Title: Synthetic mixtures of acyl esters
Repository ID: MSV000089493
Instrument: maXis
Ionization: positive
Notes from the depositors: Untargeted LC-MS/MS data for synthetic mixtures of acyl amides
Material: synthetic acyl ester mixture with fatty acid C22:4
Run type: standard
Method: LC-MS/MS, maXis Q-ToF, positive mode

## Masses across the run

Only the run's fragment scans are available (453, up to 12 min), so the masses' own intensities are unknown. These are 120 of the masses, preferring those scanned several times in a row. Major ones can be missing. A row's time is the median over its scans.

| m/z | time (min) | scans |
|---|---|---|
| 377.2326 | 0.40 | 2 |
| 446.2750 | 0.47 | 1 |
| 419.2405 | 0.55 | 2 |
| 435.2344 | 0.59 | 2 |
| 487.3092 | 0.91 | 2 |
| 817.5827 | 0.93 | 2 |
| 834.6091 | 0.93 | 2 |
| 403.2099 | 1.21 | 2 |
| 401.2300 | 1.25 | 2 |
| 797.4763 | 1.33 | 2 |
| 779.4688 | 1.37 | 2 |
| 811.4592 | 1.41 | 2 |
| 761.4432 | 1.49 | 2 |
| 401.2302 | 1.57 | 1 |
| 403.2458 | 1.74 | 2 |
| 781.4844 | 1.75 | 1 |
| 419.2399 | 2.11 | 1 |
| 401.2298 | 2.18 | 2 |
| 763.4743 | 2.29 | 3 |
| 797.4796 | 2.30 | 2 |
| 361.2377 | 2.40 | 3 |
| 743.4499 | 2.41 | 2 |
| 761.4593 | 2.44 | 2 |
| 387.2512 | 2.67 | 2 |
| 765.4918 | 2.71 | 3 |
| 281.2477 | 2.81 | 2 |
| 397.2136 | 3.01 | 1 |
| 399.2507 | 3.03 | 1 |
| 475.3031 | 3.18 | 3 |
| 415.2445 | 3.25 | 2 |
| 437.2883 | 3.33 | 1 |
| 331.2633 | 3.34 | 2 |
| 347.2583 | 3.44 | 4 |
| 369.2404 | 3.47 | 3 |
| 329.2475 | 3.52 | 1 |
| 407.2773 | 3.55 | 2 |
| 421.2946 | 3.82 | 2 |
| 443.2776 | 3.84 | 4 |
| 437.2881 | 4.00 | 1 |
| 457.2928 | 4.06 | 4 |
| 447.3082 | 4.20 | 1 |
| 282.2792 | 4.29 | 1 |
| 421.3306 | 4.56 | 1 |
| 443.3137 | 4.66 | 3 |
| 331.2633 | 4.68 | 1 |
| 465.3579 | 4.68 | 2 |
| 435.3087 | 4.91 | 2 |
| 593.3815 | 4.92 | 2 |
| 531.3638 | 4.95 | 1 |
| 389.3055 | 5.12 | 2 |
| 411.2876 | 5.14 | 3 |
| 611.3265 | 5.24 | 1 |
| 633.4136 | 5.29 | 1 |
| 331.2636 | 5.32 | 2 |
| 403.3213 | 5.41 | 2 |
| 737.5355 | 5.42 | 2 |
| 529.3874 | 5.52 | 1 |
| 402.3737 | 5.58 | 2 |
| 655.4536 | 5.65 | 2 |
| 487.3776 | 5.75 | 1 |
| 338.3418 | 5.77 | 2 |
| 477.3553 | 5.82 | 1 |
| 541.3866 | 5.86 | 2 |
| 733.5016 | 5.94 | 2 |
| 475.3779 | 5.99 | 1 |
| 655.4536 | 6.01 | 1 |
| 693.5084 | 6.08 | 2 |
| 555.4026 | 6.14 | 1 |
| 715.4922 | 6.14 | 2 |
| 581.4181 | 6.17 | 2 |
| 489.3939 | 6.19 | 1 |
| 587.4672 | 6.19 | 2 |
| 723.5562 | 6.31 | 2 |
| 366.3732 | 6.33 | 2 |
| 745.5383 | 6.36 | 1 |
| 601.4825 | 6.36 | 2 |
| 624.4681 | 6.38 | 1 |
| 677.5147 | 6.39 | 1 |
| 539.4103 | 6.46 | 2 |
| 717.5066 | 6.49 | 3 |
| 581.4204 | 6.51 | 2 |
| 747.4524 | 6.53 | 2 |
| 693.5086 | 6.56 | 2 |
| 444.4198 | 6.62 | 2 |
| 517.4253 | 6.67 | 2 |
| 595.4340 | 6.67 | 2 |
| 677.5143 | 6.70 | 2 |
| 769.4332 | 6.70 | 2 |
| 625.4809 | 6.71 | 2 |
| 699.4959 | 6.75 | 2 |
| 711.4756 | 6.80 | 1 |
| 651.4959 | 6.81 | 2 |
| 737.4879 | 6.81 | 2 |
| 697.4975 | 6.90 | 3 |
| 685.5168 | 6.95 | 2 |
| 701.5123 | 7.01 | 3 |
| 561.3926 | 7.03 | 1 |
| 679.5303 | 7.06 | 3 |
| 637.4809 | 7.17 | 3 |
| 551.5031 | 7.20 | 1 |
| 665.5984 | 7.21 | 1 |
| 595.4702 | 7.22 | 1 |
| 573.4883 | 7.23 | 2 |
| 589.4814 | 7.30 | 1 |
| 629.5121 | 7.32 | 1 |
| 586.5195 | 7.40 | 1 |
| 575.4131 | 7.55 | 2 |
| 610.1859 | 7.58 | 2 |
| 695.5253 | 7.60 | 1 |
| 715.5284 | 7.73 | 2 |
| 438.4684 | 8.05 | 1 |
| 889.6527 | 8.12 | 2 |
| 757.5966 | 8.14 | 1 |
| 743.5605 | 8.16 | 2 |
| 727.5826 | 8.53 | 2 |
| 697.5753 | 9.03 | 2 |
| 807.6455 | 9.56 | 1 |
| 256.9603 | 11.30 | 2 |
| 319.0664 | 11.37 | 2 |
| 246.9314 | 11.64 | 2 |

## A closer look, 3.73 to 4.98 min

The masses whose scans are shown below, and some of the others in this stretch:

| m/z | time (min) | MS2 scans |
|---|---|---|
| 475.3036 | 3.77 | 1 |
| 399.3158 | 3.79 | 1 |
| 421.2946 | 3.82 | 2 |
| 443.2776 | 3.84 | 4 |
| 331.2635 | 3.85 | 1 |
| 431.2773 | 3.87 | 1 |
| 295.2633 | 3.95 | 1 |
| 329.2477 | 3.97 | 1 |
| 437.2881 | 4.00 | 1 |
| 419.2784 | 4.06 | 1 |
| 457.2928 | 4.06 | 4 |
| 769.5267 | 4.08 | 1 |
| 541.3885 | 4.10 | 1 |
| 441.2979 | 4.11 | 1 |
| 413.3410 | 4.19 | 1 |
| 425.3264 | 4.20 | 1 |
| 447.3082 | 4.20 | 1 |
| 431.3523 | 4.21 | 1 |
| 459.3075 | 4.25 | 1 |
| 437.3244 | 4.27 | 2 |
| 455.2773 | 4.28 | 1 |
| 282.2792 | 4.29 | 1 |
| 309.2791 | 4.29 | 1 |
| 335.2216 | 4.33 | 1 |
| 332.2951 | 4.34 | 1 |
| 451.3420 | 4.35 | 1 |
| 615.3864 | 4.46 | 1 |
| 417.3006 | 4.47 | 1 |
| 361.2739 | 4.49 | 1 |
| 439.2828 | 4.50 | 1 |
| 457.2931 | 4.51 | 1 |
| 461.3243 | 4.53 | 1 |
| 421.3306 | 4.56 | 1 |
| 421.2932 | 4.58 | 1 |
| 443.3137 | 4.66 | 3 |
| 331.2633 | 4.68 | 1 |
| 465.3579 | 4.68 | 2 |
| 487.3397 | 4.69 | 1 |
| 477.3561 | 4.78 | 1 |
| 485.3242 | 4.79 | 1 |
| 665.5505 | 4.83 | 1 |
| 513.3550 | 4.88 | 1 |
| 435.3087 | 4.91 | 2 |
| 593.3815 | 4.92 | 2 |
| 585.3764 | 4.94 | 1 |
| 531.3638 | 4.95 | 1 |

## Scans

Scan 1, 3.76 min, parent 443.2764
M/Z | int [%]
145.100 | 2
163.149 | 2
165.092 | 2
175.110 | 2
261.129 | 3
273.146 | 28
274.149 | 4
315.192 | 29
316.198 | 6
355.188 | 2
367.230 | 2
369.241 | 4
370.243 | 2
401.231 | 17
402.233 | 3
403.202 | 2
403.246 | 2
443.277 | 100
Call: Ion formula probably C25H40NaO5+. Another ion of the same compound would help confirm this. Confidence 0.76.
Peak formulas, by exact mass: 163.149 C12H19+ | 165.092 C10H13O2+ | 273.146 C15H22NaO3+ | 315.192 C18H28NaO3+ | 355.188 C20H28NaO4+ (loss of C5H12O) | 369.241 C24H33O3+ | 443.277 C25H40NaO5+ (precursor)

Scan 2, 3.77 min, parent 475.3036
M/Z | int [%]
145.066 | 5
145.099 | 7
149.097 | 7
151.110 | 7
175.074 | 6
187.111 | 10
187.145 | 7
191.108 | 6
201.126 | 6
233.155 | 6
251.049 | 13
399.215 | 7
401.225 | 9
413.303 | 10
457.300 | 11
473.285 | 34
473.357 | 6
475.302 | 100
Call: Ion formula probably C26H44NaO6+.

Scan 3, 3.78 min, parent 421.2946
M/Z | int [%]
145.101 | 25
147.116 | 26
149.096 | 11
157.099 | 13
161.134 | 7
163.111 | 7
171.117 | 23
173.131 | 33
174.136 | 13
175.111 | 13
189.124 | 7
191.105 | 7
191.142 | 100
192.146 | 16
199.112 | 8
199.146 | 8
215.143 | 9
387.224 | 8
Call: Ion formula probably C25H41O5+. Confidence 0.78.
Peak formulas, by exact mass: 149.096 C10H13O+ | 163.111 C11H15O+ | 171.117 C13H15+ | 175.111 C12H15O+ | 191.142 C13H19O+ | 199.112 C14H15O+ | 215.143 C15H19O+

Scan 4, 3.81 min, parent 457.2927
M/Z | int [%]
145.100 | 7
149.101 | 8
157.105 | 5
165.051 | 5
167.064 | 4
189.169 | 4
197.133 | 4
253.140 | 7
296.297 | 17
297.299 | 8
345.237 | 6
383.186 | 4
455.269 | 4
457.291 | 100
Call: Ion formula probably C26H42NaO5+. This scan alone may not settle the call.

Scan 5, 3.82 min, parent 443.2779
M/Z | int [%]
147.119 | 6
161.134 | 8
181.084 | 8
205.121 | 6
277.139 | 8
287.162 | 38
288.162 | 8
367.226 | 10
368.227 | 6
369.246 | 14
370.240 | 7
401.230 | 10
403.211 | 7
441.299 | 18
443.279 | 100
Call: Ion formula probably C25H40NaO5+. Another ion of the same compound would help confirm this.

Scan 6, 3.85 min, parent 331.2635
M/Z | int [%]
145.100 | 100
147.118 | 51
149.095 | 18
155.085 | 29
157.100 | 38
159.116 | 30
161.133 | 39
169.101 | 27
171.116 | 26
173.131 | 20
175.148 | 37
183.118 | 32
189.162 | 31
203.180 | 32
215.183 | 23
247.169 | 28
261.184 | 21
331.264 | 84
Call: Composition C22H35O2+; not identified further. Confidence 0.99.
Peak formulas, by exact mass: 149.095 C10H13O+ | 155.085 C12H11+ | 159.116 C12H15+ | 161.133 C12H17+ | 169.101 C13H13+ | 171.116 C13H15+ | 173.131 C13H17+ | 175.148 C13H19+ | 203.180 C15H23+ | 247.169 C16H23O2+ (loss of C6H12) | 261.184 C17H25O2+ (loss of C5H10) | 331.264 C22H35O2+ (precursor)

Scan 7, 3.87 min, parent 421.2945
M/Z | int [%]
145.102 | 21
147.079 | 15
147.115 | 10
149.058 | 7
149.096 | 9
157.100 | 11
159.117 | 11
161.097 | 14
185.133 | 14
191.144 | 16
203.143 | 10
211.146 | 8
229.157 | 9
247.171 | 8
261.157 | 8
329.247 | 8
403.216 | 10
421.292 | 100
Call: Ion formula probably C25H41O5+. This scan alone may not settle the call.

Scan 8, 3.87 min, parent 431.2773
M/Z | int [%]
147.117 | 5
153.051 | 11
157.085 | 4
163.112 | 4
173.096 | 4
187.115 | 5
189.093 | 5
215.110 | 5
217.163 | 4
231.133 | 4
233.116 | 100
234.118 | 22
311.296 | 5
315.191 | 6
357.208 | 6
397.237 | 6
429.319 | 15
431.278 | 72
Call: Ion formula probably C24H40NaO5+. This scan alone may not settle the call. Confidence 0.76.
Peak formulas, by exact mass: 157.085 C8H13O3+ | 173.096 C12H13O+ | 233.116 C14H17O3+ | 431.278 C24H40NaO5+ (precursor)

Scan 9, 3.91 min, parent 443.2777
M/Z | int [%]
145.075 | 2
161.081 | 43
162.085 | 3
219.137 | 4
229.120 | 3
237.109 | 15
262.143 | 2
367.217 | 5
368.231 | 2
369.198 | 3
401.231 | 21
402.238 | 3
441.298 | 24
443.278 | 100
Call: Neutral losses: C3H6 to 401.231. Low-mass fragments fit 161.081 C8H9N4+.

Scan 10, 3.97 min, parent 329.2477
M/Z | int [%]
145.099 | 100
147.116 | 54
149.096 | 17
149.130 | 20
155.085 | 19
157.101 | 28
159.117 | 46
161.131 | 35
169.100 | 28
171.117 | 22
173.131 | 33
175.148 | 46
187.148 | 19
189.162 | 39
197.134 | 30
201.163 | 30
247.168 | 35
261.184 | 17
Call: Composition C22H33O2+; not identified further. Confidence 1.00.
Peak formulas, by exact mass: 149.096 C10H13O+ | 155.085 C12H11+ | 157.101 C12H13+ | 159.117 C12H15+ | 161.131 C12H17+ | 169.100 C13H13+ | 171.117 C13H15+ | 173.131 C13H17+ | 175.148 C13H19+ | 187.148 C14H19+ | 201.163 C15H21+ | 247.168 C16H23O2+ (loss of C6H10) | 261.184 C17H25O2+ (loss of C5H8)

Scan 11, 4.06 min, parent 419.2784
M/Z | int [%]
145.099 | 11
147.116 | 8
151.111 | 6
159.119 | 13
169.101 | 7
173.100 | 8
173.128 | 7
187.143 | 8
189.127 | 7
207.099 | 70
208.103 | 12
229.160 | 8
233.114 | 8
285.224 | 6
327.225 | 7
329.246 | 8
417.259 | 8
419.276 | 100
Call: Low-mass fragments fit 173.128 C8H17N2O2+, 169.101 C13H13+, 151.111 C10H15O+.

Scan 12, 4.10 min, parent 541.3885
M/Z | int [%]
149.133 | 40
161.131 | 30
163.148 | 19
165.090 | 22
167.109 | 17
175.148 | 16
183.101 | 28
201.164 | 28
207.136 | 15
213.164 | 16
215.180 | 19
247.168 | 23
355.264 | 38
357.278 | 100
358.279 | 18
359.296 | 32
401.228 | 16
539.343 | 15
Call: Composition C34H53O5+; not identified further. Confidence 0.91.
Peak formulas, by exact mass: 149.133 C11H17+ | 161.131 C12H17+ | 163.148 C12H19+ | 165.090 C10H13O2+ | 175.148 C13H19+ | 183.101 C10H15O3+ | 201.164 C15H21+ | 213.164 C16H21+ | 357.278 C24H37O2+

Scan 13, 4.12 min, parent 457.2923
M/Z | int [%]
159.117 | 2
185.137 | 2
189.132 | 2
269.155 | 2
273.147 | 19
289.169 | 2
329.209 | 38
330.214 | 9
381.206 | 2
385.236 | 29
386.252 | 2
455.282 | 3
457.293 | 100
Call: Ion formula probably C26H42NaO5+. This scan alone may not settle the call.

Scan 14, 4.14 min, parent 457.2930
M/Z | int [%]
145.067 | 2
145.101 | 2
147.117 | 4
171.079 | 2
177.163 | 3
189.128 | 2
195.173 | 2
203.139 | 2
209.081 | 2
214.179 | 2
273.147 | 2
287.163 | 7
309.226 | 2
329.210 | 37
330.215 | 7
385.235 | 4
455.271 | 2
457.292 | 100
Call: Ion formula probably C26H42NaO5+. This scan alone may not settle the call. Confidence 0.73.
Peak formulas, by exact mass: 171.079 C12H11O+ | 177.163 C13H21+ | 189.128 C13H17O+ | 195.173 C13H23O+ | 209.081 C11H13O4+ | 273.147 C17H21O3+ | 287.163 C18H23O3+ | 329.210 C21H29O3+ | 385.235 C22H34NaO4+ (loss of C4H8O) | 457.292 C26H42NaO5+ (precursor)

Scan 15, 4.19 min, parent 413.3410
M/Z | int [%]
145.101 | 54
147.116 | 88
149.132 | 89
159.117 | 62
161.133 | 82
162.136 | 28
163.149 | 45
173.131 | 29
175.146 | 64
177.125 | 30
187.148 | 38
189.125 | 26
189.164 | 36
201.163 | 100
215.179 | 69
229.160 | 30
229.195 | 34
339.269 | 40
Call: Ion formula probably C28H45O2+. This scan alone may not settle the call. Confidence 0.88.
Peak formulas, by exact mass: 149.132 C11H17+ | 159.117 C12H15+ | 161.133 C12H17+ | 187.148 C14H19+ | 189.164 C14H21+ | 201.163 C15H21+ | 215.179 C16H23+ | 229.195 C17H25+

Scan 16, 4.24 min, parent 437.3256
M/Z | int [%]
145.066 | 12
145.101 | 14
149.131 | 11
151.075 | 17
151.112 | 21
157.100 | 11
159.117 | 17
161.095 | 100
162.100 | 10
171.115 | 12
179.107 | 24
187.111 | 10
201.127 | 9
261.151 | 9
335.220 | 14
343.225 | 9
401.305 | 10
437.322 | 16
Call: Ion formula probably C26H45O5+. Confidence 0.53.
Peak formulas, by exact mass: 151.075 C9H11O2+ | 151.112 C10H15O+ | 159.117 C12H15+ | 161.095 C11H13O+ | 179.107 C11H15O2+ | 187.111 C13H15O+ | 201.127 C14H17O+ | 335.220 C20H31O4+ | 401.305 C26H41O3+ (loss of 2 H2O) | 437.322 C26H45O5+ (precursor)

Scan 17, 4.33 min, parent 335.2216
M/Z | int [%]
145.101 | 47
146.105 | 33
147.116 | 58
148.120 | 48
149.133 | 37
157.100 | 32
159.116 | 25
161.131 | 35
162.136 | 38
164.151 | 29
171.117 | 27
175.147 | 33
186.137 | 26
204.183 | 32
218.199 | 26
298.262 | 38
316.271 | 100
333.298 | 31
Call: Composition C20H31O4+; not identified further. Some main peaks are unassigned, so the spectrum may be mixed.

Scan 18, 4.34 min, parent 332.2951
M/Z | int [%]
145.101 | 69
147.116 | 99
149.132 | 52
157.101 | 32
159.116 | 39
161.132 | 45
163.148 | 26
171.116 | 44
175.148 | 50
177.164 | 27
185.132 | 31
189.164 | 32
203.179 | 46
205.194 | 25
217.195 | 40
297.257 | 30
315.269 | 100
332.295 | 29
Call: Ion formula probably C22H38NO+. Confidence 0.81.
Peak formulas, by exact mass: 149.132 C11H17+ | 157.101 C12H13+ | 159.116 C12H15+ | 161.132 C12H17+ | 163.148 C12H19+ | 171.116 C13H15+ | 175.148 C13H19+ | 177.164 C13H21+ | 189.164 C14H21+ | 203.179 C15H23+ | 205.194 C15H25+ | 217.195 C16H25+ | 297.257 C22H33+ (loss of H2O + NH3) | 332.295 C22H38NO+ (precursor)

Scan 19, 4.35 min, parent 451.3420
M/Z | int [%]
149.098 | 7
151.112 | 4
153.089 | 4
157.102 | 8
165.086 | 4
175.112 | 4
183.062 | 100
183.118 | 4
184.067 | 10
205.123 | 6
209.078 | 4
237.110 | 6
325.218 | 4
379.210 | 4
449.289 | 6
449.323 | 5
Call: Ion formula probably C27H47O5+. This scan alone may not settle the call.

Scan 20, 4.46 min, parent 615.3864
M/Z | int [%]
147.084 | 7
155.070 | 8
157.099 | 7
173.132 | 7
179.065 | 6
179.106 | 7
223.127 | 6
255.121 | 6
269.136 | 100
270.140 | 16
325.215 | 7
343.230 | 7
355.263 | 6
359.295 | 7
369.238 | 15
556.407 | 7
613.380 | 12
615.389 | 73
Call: Low-mass fragments fit 173.132 C13H17+, 155.070 C8H11O3+.

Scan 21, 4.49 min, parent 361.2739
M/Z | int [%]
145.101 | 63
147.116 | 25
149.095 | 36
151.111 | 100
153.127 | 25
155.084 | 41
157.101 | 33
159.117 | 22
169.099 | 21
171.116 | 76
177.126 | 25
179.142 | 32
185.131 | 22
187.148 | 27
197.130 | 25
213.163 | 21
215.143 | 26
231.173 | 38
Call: Likely formula C23H36O3 ([M+H]+, ion C23H37O3+). Confidence 0.82.
Peak formulas, by exact mass: 149.095 C10H13O+ | 151.111 C10H15O+ | 153.127 C10H17O+ | 155.084 C12H11+ | 157.101 C12H13+ | 159.117 C12H15+ | 171.116 C13H15+ | 177.126 C12H17O+ | 179.142 C12H19O+ | 187.148 C14H19+ | 213.163 C16H21+ | 215.143 C15H19O+ | 231.173 C16H23O+

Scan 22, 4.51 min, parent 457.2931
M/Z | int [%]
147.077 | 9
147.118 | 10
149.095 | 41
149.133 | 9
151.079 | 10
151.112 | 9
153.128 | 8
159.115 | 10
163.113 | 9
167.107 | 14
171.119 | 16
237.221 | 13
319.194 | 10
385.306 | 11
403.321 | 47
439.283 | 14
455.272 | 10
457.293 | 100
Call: Neutral losses: H2O to 439.283. Low-mass fragments fit 151.112 C10H15O+.

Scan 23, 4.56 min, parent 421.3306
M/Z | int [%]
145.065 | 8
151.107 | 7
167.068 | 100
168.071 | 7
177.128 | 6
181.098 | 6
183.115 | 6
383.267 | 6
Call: Ion formula probably C26H45O4+. Another ion of the same compound would help confirm this.

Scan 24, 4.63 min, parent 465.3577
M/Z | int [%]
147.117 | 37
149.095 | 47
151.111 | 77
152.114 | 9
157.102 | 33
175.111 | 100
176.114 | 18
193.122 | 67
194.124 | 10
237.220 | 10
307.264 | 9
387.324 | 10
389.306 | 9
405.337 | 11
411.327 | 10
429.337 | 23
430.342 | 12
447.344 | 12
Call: Likely formula C28H48O5 ([M+H]+, ion C28H49O5+). Confidence 0.81.
Peak formulas, by exact mass: 149.095 C10H13O+ | 151.111 C10H15O+ | 175.111 C12H15O+ | 193.122 C12H17O2+ | 237.220 C16H29O+ | 387.324 C26H43O2+ (loss of C2H6O3)

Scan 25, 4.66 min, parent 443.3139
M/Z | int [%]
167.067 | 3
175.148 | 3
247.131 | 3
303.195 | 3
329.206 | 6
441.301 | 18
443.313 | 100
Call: Ion formula probably C26H44NaO4+. This scan alone may not settle the call.

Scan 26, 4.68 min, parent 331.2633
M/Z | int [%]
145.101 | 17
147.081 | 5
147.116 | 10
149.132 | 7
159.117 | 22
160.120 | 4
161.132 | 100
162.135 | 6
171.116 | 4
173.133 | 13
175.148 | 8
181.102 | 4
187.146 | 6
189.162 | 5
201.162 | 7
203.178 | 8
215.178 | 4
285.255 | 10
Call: Likely formula C22H34O2 ([M+H]+, ion C22H35O2+). Confidence 0.74.
Peak formulas, by exact mass: 147.081 C10H11O+ | 149.132 C11H17+ | 159.117 C12H15+ | 161.132 C12H17+ | 171.116 C13H15+ | 173.133 C13H17+ | 175.148 C13H19+

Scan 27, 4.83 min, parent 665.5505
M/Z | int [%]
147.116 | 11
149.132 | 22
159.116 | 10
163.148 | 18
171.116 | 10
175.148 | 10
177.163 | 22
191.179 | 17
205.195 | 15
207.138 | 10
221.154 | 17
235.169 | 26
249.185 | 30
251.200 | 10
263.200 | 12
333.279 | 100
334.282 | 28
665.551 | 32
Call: Ion formula probably C44H73O4+. Confidence 0.78.
Peak formulas, by exact mass: 149.132 C11H17+ | 159.116 C12H15+ | 163.148 C12H19+ | 171.116 C13H15+ | 175.148 C13H19+ | 177.163 C13H21+ | 191.179 C14H23+ | 205.195 C15H25+ | 207.138 C13H19O2+ | 221.154 C14H21O2+ | 235.169 C15H23O2+ | 249.185 C16H25O2+ | 251.200 C16H27O2+ | 263.200 C17H27O2+ | 665.551 C44H73O4+ (precursor)

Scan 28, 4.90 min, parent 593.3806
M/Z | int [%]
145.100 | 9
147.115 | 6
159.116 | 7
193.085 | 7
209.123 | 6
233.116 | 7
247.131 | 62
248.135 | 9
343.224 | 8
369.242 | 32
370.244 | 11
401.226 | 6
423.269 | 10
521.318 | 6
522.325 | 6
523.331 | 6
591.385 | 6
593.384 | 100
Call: Low-mass fragments fit 159.116 C12H15+.

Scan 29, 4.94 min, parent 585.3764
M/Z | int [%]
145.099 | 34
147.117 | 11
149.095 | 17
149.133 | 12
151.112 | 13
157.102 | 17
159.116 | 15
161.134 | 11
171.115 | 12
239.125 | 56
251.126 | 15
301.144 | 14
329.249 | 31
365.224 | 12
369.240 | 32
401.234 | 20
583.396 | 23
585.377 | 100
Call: Ion formula probably C33H54NaO7+. Confidence 0.55.
Peak formulas, by exact mass: 149.095 C10H13O+ | 149.133 C11H17+ | 151.112 C10H15O+ | 159.116 C12H15+ | 239.125 C11H20NaO4+ | 251.126 C14H19O4+ | 369.240 C22H34NaO3+ | 585.377 C33H54NaO7+ (precursor)

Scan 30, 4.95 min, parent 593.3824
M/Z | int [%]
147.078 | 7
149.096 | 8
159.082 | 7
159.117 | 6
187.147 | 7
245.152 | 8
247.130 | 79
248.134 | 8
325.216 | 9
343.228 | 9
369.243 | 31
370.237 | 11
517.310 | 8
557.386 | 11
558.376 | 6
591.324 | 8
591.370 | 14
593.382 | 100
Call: Low-mass fragments fit 159.117 C12H15+, 149.096 C10H13O+.

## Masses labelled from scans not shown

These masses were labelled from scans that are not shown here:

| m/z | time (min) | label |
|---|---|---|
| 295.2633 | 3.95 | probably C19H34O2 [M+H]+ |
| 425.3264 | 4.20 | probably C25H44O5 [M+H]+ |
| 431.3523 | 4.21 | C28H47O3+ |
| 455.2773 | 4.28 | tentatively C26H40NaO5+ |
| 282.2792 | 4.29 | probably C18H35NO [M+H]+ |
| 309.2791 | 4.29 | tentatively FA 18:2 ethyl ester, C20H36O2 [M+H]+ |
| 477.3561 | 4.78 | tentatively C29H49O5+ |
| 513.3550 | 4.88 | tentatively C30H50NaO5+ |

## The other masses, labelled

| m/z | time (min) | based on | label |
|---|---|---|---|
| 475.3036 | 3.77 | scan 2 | tentatively C26H44NaO6+ |
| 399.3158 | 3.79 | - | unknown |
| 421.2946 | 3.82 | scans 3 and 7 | tentatively C25H41O5+ |
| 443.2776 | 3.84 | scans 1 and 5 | tentatively C25H40NaO5+ |
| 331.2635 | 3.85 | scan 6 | C22H35O2+ |
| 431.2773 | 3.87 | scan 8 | tentatively C24H40NaO5+ |
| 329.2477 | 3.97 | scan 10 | C22H33O2+ |
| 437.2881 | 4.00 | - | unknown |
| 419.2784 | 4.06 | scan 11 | unknown |
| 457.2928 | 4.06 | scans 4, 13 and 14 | tentatively C26H42NaO5+ |
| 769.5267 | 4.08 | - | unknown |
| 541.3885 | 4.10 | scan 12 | C34H53O5+ |
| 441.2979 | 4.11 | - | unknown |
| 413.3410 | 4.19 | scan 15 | tentatively C28H45O2+ |
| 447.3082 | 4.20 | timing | probably [M+Na]+ of the molecule that gives 425.3264 (C25H44O5) |
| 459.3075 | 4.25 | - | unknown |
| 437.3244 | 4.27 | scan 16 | tentatively C26H45O5+ |
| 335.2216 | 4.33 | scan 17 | probably C20H31O4+ (the spectrum may be mixed) |
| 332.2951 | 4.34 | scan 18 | tentatively C22H38NO+ |
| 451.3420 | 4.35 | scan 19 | tentatively C27H47O5+ |
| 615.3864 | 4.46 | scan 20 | unknown |
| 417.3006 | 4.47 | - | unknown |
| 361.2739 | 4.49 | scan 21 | probably C23H36O3 [M+H]+ |
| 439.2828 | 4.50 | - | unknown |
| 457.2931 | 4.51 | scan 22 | unknown |
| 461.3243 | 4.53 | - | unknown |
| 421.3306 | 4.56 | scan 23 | tentatively C26H45O4+ |
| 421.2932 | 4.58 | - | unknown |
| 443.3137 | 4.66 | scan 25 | tentatively C26H44NaO4+ |
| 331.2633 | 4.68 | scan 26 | probably C22H34O2 [M+H]+ |
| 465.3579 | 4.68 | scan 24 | probably C28H48O5 [M+H]+ |
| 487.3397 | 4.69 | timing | probably [M+Na]+ of the molecule that gives 465.3579 (C28H48O5) |
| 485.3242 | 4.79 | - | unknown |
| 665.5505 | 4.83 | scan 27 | tentatively C44H73O4+ |
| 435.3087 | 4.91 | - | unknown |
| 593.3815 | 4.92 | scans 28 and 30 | unknown |
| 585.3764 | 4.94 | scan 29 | tentatively C33H54NaO7+ |
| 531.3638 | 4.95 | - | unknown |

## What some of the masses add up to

- At 4.20 min, 2 masses probably come from one molecule, C25H44O5: 425.3264 [M+H]+ and 447.3082 [M+Na]+.
- At 4.68 min, 2 masses probably come from one molecule, C28H48O5: 465.3579 [M+H]+ and 487.3397 [M+Na]+.